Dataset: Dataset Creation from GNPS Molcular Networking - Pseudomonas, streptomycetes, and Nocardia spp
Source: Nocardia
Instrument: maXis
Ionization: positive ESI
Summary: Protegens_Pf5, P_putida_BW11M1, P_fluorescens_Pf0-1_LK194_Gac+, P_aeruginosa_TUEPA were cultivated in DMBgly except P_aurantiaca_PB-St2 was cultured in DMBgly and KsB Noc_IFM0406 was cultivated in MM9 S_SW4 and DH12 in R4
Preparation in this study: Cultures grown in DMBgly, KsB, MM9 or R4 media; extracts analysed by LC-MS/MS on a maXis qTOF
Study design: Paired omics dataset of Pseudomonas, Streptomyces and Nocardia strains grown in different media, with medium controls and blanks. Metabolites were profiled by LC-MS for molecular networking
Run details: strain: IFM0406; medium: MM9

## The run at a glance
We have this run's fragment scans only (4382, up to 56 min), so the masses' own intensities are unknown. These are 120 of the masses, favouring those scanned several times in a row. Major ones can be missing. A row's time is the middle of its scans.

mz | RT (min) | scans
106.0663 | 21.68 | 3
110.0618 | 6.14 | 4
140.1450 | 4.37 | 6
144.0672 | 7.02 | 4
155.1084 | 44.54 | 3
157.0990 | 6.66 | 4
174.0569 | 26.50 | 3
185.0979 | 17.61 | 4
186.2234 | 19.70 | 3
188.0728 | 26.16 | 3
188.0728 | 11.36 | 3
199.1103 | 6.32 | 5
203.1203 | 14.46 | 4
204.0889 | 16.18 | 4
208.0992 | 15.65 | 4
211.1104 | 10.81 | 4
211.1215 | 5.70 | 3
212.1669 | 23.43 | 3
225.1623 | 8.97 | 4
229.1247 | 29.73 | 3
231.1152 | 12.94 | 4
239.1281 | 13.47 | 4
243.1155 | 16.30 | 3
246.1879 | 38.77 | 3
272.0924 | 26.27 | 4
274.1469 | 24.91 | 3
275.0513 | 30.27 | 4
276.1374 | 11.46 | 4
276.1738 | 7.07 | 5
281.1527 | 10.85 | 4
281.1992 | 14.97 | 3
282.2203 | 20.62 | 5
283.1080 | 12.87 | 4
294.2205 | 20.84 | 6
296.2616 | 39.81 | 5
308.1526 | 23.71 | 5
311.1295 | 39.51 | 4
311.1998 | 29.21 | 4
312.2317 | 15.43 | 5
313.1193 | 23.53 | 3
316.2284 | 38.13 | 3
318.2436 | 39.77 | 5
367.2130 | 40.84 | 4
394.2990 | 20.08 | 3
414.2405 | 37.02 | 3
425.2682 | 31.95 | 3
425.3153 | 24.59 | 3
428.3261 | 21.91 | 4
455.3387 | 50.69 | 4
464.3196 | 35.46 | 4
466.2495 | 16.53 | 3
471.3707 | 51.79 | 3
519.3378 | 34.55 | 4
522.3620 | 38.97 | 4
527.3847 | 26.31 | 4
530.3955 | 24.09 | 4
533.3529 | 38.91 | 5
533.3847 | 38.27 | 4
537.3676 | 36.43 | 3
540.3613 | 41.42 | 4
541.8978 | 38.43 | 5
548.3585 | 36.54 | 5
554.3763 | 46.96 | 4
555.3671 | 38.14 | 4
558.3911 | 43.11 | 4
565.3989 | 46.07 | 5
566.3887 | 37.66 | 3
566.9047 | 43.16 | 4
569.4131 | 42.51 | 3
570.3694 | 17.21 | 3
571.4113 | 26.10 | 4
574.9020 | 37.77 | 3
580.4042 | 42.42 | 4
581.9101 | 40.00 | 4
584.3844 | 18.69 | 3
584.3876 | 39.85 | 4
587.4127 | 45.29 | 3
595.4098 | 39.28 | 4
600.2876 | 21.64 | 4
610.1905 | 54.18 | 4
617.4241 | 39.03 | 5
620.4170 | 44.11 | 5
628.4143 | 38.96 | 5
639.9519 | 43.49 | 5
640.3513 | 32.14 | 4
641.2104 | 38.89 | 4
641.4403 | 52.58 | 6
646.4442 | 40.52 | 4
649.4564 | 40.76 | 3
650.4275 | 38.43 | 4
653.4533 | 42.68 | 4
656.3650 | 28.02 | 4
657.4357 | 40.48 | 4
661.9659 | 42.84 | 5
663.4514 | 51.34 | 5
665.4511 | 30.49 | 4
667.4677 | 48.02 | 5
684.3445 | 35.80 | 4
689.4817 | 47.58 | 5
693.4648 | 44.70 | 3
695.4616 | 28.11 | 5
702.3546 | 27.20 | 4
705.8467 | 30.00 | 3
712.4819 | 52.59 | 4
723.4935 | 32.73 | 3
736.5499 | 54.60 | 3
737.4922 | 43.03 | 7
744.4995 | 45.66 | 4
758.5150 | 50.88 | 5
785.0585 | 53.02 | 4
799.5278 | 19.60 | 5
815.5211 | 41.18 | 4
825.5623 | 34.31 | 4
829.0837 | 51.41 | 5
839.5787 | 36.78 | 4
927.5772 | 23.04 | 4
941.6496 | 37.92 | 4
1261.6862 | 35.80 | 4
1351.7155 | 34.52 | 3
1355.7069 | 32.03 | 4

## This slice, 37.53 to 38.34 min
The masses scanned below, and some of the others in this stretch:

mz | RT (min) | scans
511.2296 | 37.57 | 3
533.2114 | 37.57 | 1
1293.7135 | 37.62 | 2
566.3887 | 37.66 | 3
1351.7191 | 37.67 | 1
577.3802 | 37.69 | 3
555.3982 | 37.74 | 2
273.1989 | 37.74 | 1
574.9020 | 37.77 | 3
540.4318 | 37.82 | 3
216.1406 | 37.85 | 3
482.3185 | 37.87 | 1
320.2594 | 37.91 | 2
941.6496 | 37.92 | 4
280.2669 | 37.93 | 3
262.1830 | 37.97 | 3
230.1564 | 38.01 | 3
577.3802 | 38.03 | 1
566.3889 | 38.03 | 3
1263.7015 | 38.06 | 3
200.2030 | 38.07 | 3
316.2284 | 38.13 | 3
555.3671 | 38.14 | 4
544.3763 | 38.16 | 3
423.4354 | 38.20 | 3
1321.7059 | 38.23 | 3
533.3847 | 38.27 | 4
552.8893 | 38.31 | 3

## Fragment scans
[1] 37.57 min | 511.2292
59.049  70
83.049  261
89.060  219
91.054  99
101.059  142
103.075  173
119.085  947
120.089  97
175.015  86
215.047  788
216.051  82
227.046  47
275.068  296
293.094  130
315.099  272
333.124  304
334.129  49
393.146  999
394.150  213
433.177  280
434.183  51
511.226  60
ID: Best ion formula, uncertain: C29H36O6P+.
Peak assignments:
m/z 59.049 C3H7O+
m/z 83.049 C5H7O+
m/z 91.054 C7H7+
m/z 101.059 C5H9O2+
m/z 103.075 C5H11O2+
m/z 119.085 C9H11+
m/z 175.015 C6H8O4P+
m/z 215.047 C9H12O4P+
m/z 227.046 C10H12O4P+
m/z 275.068 C11H16O6P+
m/z 293.094 C15H18O4P+
m/z 333.124 C18H22O4P+
m/z 433.177 C23H30O6P+ loss of C6H6
m/z 511.226 precursor
Ranked candidates for C29H35O6P [M+H]+:
CC(C)(c1ccccc1)c1ccc(OP2(=O)OCC(CO)(CO)CO2)c(C(C)(C)c2ccccc2)c1 (in silico), p=0.10
none of these, p=0.90

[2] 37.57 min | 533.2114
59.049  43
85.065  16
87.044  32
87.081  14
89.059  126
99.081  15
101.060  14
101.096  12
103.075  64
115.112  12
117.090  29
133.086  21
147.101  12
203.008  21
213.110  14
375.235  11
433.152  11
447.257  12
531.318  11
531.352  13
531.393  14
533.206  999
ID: Best ion formula, uncertain: C29H35NaO6P+. Another ion of the same compound would help confirm this.
Peak assignments:
m/z 59.049 C3H7O+
m/z 85.065 C5H9O+
m/z 87.044 C4H7O2+
m/z 87.081 C5H11O+
m/z 99.081 C6H11O+
m/z 101.060 C5H9O2+
m/z 101.096 C6H13O+
m/z 103.075 C5H11O2+
m/z 115.112 C7H15O+
m/z 117.090 C6H13O2+
m/z 147.101 C7H15O3+
m/z 203.008 C5H9NaO5P+
m/z 375.235 C26H31O2+
m/z 433.152 C24H27NaO4P+
m/z 533.206 precursor

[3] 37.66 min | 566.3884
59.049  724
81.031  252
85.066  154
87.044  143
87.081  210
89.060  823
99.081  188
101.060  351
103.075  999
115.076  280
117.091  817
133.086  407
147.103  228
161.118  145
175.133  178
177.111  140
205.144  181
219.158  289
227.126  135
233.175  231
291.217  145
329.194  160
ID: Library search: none. Tentative formulas, best first: C28H57NO8P+ 0.35. Fragments with one fitting formula: 161.118 C8H17O3+, 89.060 C4H9O2+, 87.081 C5H11O+, 87.044 C4H7O2+, 85.066 C5H9O+, 59.049 C3H7O+.

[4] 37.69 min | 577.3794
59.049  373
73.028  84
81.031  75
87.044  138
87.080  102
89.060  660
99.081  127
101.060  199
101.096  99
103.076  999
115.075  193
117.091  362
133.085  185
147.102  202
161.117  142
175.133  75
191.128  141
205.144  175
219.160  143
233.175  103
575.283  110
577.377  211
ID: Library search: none. Tentative formulas, best first: C33H53O8+ 0.30. Fragments with one fitting formula: 99.081 C6H11O+, 89.060 C4H9O2+, 87.044 C4H7O2+, 73.028 C3H5O2+, 59.049 C3H7O+.

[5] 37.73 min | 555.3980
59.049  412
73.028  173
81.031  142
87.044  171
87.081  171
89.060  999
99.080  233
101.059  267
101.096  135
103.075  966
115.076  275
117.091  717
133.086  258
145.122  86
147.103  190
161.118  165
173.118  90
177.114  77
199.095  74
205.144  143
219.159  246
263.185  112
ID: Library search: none. Tentative formulas, best first: C31H55O8+ 0.09. Fragments with one fitting formula: 89.060 C4H9O2+, 87.044 C4H7O2+, 73.028 C3H5O2+, 59.049 C3H7O+.

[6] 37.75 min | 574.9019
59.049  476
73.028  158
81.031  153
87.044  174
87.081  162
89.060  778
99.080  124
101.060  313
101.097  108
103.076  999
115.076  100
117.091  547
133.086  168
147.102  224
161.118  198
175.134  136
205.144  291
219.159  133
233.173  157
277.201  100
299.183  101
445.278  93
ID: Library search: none. No confident formula. Fragments with one fitting formula: 147.102 C7H15O3+, 101.097 C6H13O+, 89.060 C4H9O2+, 87.044 C4H7O2+, 73.028 C3H5O2+, 59.049 C3H7O+.

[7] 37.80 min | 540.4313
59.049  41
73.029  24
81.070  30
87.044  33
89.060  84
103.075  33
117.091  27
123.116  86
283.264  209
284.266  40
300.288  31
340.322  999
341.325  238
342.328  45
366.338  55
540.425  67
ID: Likely formula C31H57NO6 ([M+H]+, ion C31H58NO6+). Class: Fatty Acyls.
Peak assignments:
m/z 59.049 C3H7O+
m/z 123.116 C9H15+
m/z 283.264 C18H35O2+
m/z 340.322 C21H42NO2+
m/z 366.338 C23H44NO2+
m/z 540.425 precursor
Ranked candidates for C31H57NO6 [M+H]+:
CCCCCCCCCCCCCCCC(=O)OCCN1C(C)(C)CC(OC(=O)CCC(=O)O)CC1(C)C (in silico), p=0.23
none of these, p=0.77

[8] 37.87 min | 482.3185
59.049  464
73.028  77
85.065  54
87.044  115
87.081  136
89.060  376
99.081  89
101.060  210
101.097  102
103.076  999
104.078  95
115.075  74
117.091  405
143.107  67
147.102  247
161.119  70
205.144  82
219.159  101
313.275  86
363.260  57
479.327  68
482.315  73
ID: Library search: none. Tentative formulas, best first: C26H44NO7+ 0.15. Fragments with one fitting formula: 89.060 C4H9O2+, 87.081 C5H11O+, 87.044 C4H7O2+, 73.028 C3H5O2+, 59.049 C3H7O+.

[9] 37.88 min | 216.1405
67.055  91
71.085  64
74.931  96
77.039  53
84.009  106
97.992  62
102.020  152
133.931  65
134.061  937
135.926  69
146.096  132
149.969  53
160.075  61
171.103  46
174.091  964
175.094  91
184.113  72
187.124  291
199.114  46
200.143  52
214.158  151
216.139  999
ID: Likely formula C14H17NO ([M+H]+, ion C14H18NO+).
Peak assignments:
m/z 67.055 C5H7+
m/z 71.085 C5H11+
m/z 77.039 C6H5+
m/z 134.061 C8H8NO+ loss of C6H10
m/z 146.096 C10H12N+ loss of C4H6O
m/z 160.075 C10H10NO+ loss of C4H8
m/z 174.091 C11H12NO+ loss of C3H6
m/z 184.113 C13H14N+ loss of CH4O
m/z 216.139 precursor

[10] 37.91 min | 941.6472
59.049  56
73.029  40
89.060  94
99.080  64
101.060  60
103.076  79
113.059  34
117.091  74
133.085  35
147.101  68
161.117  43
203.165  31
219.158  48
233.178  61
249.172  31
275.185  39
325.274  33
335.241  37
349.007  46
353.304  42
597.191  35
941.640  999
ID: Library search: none. No confident formula. Fragments with one fitting formula: 89.060 C4H9O2+, 73.029 C3H5O2+, 59.049 C3H7O+.

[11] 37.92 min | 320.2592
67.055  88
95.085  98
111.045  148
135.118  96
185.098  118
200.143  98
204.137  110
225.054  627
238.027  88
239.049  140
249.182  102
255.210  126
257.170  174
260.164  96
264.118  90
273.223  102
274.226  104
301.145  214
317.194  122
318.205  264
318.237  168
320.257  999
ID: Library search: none. No confident formula. Fragments with one fitting formula: 111.045 C6H7O2+, 95.085 C7H11+, 67.055 C5H7+.

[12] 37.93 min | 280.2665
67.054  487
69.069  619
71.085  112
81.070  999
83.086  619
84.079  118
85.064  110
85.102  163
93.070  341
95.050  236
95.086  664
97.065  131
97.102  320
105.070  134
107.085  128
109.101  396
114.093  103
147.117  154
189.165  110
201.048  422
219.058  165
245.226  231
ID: Composition C18H34NO+; not identified further. Class: Fatty Acyls.
Peak assignments:
m/z 67.054 C5H7+
m/z 69.069 C5H9+
m/z 71.085 C5H11+
m/z 81.070 C6H9+
m/z 83.086 C6H11+
m/z 85.064 C5H9O+
m/z 85.102 C6H13+
m/z 93.070 C7H9+
m/z 95.050 C6H7O+
m/z 95.086 C7H11+
m/z 97.065 C6H9O+
m/z 97.102 C7H13+
m/z 105.070 C8H9+
m/z 107.085 C8H11+
m/z 109.101 C8H13+
m/z 147.117 C11H15+
m/z 245.226 C18H29+ loss of H2O + NH3

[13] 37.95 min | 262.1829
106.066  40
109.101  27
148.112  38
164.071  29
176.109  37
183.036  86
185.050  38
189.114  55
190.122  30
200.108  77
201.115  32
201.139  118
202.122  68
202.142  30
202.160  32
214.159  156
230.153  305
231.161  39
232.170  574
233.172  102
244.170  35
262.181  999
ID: Likely formula C16H23NO2 ([M+H]+, ion C16H24NO2+).
Peak assignments:
m/z 106.066 C7H8N+
m/z 109.101 C8H13+
m/z 148.112 C10H14N+
m/z 164.071 C9H10NO2+ loss of C7H14
m/z 190.122 C12H16NO+ loss of C4H8O
m/z 200.108 C13H14NO+
m/z 202.122 C13H16NO+ loss of C3H8O
m/z 202.160 C14H20N+ loss of C2H4O2
m/z 214.159 C15H20N+ loss of CH4O2
m/z 230.153 C15H20NO+ loss of CH4O
m/z 232.170 C15H22NO+ loss of CH2O
m/z 244.170 C16H22NO+ loss of H2O
m/z 262.181 precursor

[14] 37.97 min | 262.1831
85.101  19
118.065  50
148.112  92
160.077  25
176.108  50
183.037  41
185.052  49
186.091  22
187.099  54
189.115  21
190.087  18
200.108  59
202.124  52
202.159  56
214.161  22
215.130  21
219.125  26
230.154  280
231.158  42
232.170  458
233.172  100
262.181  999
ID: Composition C16H24NO2+; not identified further.
Peak assignments:
m/z 85.101 C6H13+
m/z 118.065 C8H8N+
m/z 148.112 C10H14N+
m/z 160.077 C10H10NO+
m/z 176.108 C11H14NO+ loss of C5H10O
m/z 187.099 C12H13NO+•
m/z 190.087 C11H12NO2+ loss of C5H12
m/z 200.108 C13H14NO+
m/z 202.124 C13H16NO+ loss of C3H8O
m/z 202.159 C14H20N+ loss of C2H4O2
m/z 214.161 C15H20N+ loss of CH4O2
m/z 230.154 C15H20NO+ loss of CH4O
m/z 232.170 C15H22NO+ loss of CH2O
m/z 262.181 precursor

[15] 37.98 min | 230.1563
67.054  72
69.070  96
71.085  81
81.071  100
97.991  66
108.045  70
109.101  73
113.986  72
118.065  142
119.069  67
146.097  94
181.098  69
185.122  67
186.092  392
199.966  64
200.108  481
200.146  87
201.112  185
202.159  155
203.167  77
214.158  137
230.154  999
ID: Likely formula C15H19NO ([M+H]+, ion C15H20NO+).
Peak assignments:
m/z 67.054 C5H7+
m/z 69.070 C5H9+
m/z 71.085 C5H11+
m/z 81.071 C6H9+
m/z 108.045 C6H6NO+
m/z 109.101 C8H13+
m/z 118.065 C8H8N+
m/z 146.097 C10H12N+ loss of C5H8O
m/z 186.092 C12H12NO+ loss of C3H8
m/z 200.108 C13H14NO+ loss of C2H6
m/z 202.159 C14H20N+ loss of CO
m/z 230.154 precursor
Ranked candidates for C15H19NO [M+H]+:
Leiokinine B, CCC(CC)c1cc(=O)c2ccccc2n1C, p=0.14
[4-(4-methyl-5-propyl-3H-pyrrol-2-yl)phenyl]methanol, CCCC1=C(C)CC(c2ccc(CO)cc2)=N1, p=0.06
none of these, p=0.80

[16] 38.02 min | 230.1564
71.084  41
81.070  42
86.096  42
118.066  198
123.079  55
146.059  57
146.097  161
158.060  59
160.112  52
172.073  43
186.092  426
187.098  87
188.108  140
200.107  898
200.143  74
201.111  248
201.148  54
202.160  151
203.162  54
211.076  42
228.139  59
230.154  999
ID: Likely formula C15H19NO ([M+H]+, ion C15H20NO+).
Peak assignments:
m/z 81.070 C6H9+
m/z 86.096 C5H12N+
m/z 118.066 C8H8N+
m/z 146.059 C9H8NO+ loss of C6H12
m/z 146.097 C10H12N+ loss of C5H8O
m/z 158.060 C10H8NO+ loss of C5H12
m/z 160.112 C11H14N+ loss of C4H6O
m/z 186.092 C12H12NO+ loss of C3H8
m/z 188.108 C12H14NO+ loss of C3H6
m/z 200.107 C13H14NO+ loss of C2H6
m/z 200.143 C14H18N+ loss of CH2O
m/z 202.160 C14H20N+ loss of CO
m/z 230.154 precursor

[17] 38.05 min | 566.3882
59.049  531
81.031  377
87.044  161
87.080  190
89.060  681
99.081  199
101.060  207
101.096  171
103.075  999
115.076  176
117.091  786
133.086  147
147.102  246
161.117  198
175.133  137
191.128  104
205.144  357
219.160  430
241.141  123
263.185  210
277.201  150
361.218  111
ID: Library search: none. No confident formula. Fragments with one fitting formula: 89.060 C4H9O2+, 87.044 C4H7O2+, 59.049 C3H7O+.

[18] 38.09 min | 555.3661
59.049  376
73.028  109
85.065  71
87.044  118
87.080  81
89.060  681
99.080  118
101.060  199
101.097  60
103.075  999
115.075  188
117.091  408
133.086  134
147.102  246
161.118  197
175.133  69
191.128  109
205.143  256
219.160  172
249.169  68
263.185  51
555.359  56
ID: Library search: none. No confident formula. Fragments with one fitting formula: 161.118 C8H17O3+, 101.097 C6H13O+, 89.060 C4H9O2+, 87.044 C4H7O2+, 73.028 C3H5O2+, 59.049 C3H7O+.

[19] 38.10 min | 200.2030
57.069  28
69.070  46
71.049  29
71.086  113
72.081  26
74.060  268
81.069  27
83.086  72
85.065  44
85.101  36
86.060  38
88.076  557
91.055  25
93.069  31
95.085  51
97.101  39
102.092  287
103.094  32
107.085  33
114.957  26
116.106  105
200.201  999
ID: Likely Dodecanamide, CCCCCCCCCCCC(N)=O or a close isomer (C12H25NO, [M+H]+). Class: Fatty Acyls.
Peak assignments:
m/z 57.069 C4H9+
m/z 69.070 C5H9+
m/z 71.049 C4H7O+
m/z 71.086 C5H11+
m/z 72.081 C4H10N+
m/z 74.060 C3H8NO+
m/z 81.069 C6H9+
m/z 83.086 C6H11+
m/z 85.065 C5H9O+
m/z 85.101 C6H13+
m/z 86.060 C4H8NO+
m/z 88.076 C4H10NO+
m/z 93.069 C7H9+
m/z 95.085 C7H11+
m/z 97.101 C7H13+
m/z 102.092 C5H12NO+ loss of C7H14
m/z 107.085 C8H11+
m/z 116.106 C6H14NO+ loss of C6H12
m/z 200.201 precursor

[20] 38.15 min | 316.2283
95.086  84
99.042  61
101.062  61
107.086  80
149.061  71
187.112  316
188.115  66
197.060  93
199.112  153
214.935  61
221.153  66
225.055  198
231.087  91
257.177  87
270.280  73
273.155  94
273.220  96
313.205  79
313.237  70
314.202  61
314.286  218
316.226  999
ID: Composition C18H31NNaO2+; not identified further. Another ion of the same compound would help confirm this.

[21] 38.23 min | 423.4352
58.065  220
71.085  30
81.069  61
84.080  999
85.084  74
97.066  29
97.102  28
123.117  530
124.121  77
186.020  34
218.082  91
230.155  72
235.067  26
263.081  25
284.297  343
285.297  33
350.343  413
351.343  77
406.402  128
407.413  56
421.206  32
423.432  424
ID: Tentatively N-(2,2,6,6-tetramethylpiperidin-4-yl)octadecanamide, CCCCCCCCCCCCCCCCCC(=O)NC1CC(C)(C)NC(C)(C)C1 or a related isomer (C27H54N2O, [M+H]+). Class: Fatty Acyls.
Peak assignments:
m/z 58.065 C3H8N+
m/z 81.069 C6H9+
m/z 84.080 C5H10N+
m/z 123.117 C9H15+
m/z 284.297 C18H38NO+
m/z 350.343 C23H44NO+ loss of C4H11N
m/z 406.402 C27H52NO+ loss of NH3
m/z 423.432 precursor

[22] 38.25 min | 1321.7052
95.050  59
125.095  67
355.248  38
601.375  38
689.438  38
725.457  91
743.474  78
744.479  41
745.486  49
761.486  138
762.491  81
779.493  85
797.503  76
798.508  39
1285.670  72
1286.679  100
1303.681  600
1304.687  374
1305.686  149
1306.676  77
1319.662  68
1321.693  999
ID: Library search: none. No confident formula. Mass differences fit H2O to 1303.681, 2 H2O to 1285.670.

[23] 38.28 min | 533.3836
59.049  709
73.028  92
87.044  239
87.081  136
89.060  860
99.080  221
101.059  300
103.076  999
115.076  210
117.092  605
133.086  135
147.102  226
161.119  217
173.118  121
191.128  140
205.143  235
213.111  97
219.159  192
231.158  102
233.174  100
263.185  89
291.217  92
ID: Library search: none. Tentative formulas, best first: C27H53N2O8+ 0.21. Fragments with one fitting formula: 117.092 C6H13O2+, 115.076 C6H11O2+, 89.060 C4H9O2+, 87.081 C5H11O+, 87.044 C4H7O2+, 73.028 C3H5O2+, 59.049 C3H7O+.

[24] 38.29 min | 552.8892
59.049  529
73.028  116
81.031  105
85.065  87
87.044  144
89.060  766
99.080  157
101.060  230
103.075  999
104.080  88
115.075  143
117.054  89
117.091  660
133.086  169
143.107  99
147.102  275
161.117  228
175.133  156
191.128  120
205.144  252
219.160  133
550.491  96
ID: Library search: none. No confident formula. Fragments with one fitting formula: 117.054 C5H9O3+, 89.060 C4H9O2+, 87.044 C4H7O2+, 73.028 C3H5O2+, 59.049 C3H7O+.

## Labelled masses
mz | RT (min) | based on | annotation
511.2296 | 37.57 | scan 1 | tentatively C29H36O6P+
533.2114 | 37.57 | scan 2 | tentatively C29H35NaO6P+
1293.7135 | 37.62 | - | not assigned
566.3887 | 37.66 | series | likely an ethoxylated polymer, one of a series with steps of C2H4O
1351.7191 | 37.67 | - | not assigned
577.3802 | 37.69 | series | likely an ethoxylated polymer, one of a series with steps of C2H4O
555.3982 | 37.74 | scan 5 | not assigned
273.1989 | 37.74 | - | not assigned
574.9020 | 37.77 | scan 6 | not assigned
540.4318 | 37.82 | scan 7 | probably C31H57NO6 [M+H]+
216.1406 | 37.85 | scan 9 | probably C14H17NO [M+H]+
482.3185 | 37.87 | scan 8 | not assigned
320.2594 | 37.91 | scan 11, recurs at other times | not assigned (perhaps background, or a peak's tail)
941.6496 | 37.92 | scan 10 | not assigned
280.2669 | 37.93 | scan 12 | C18H34NO+
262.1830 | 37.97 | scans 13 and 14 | probably C16H23NO2 [M+H]+
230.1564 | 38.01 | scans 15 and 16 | probably C15H19NO [M+H]+
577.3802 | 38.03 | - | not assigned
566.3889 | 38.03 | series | likely an ethoxylated polymer, one of a series with steps of C2H4O
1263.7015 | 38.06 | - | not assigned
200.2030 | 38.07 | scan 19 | likely Dodecanamide or an isomer, C12H25NO [M+H]+, usually a lab contaminant
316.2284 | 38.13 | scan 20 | probably C18H31NNaO2+
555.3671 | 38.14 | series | likely an ethoxylated polymer, one of a series with steps of C2H4O
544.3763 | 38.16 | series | likely an ethoxylated polymer, one of a series with steps of C2H4O
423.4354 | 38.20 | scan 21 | tentatively N-(2,2,6,6-tetramethylpiperidin-4-yl)octadecanamide or an isomer, C27H54N2O [M+H]+, usually a lab contaminant
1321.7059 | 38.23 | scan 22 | not assigned
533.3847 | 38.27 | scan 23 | not assigned
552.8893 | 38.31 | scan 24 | not assigned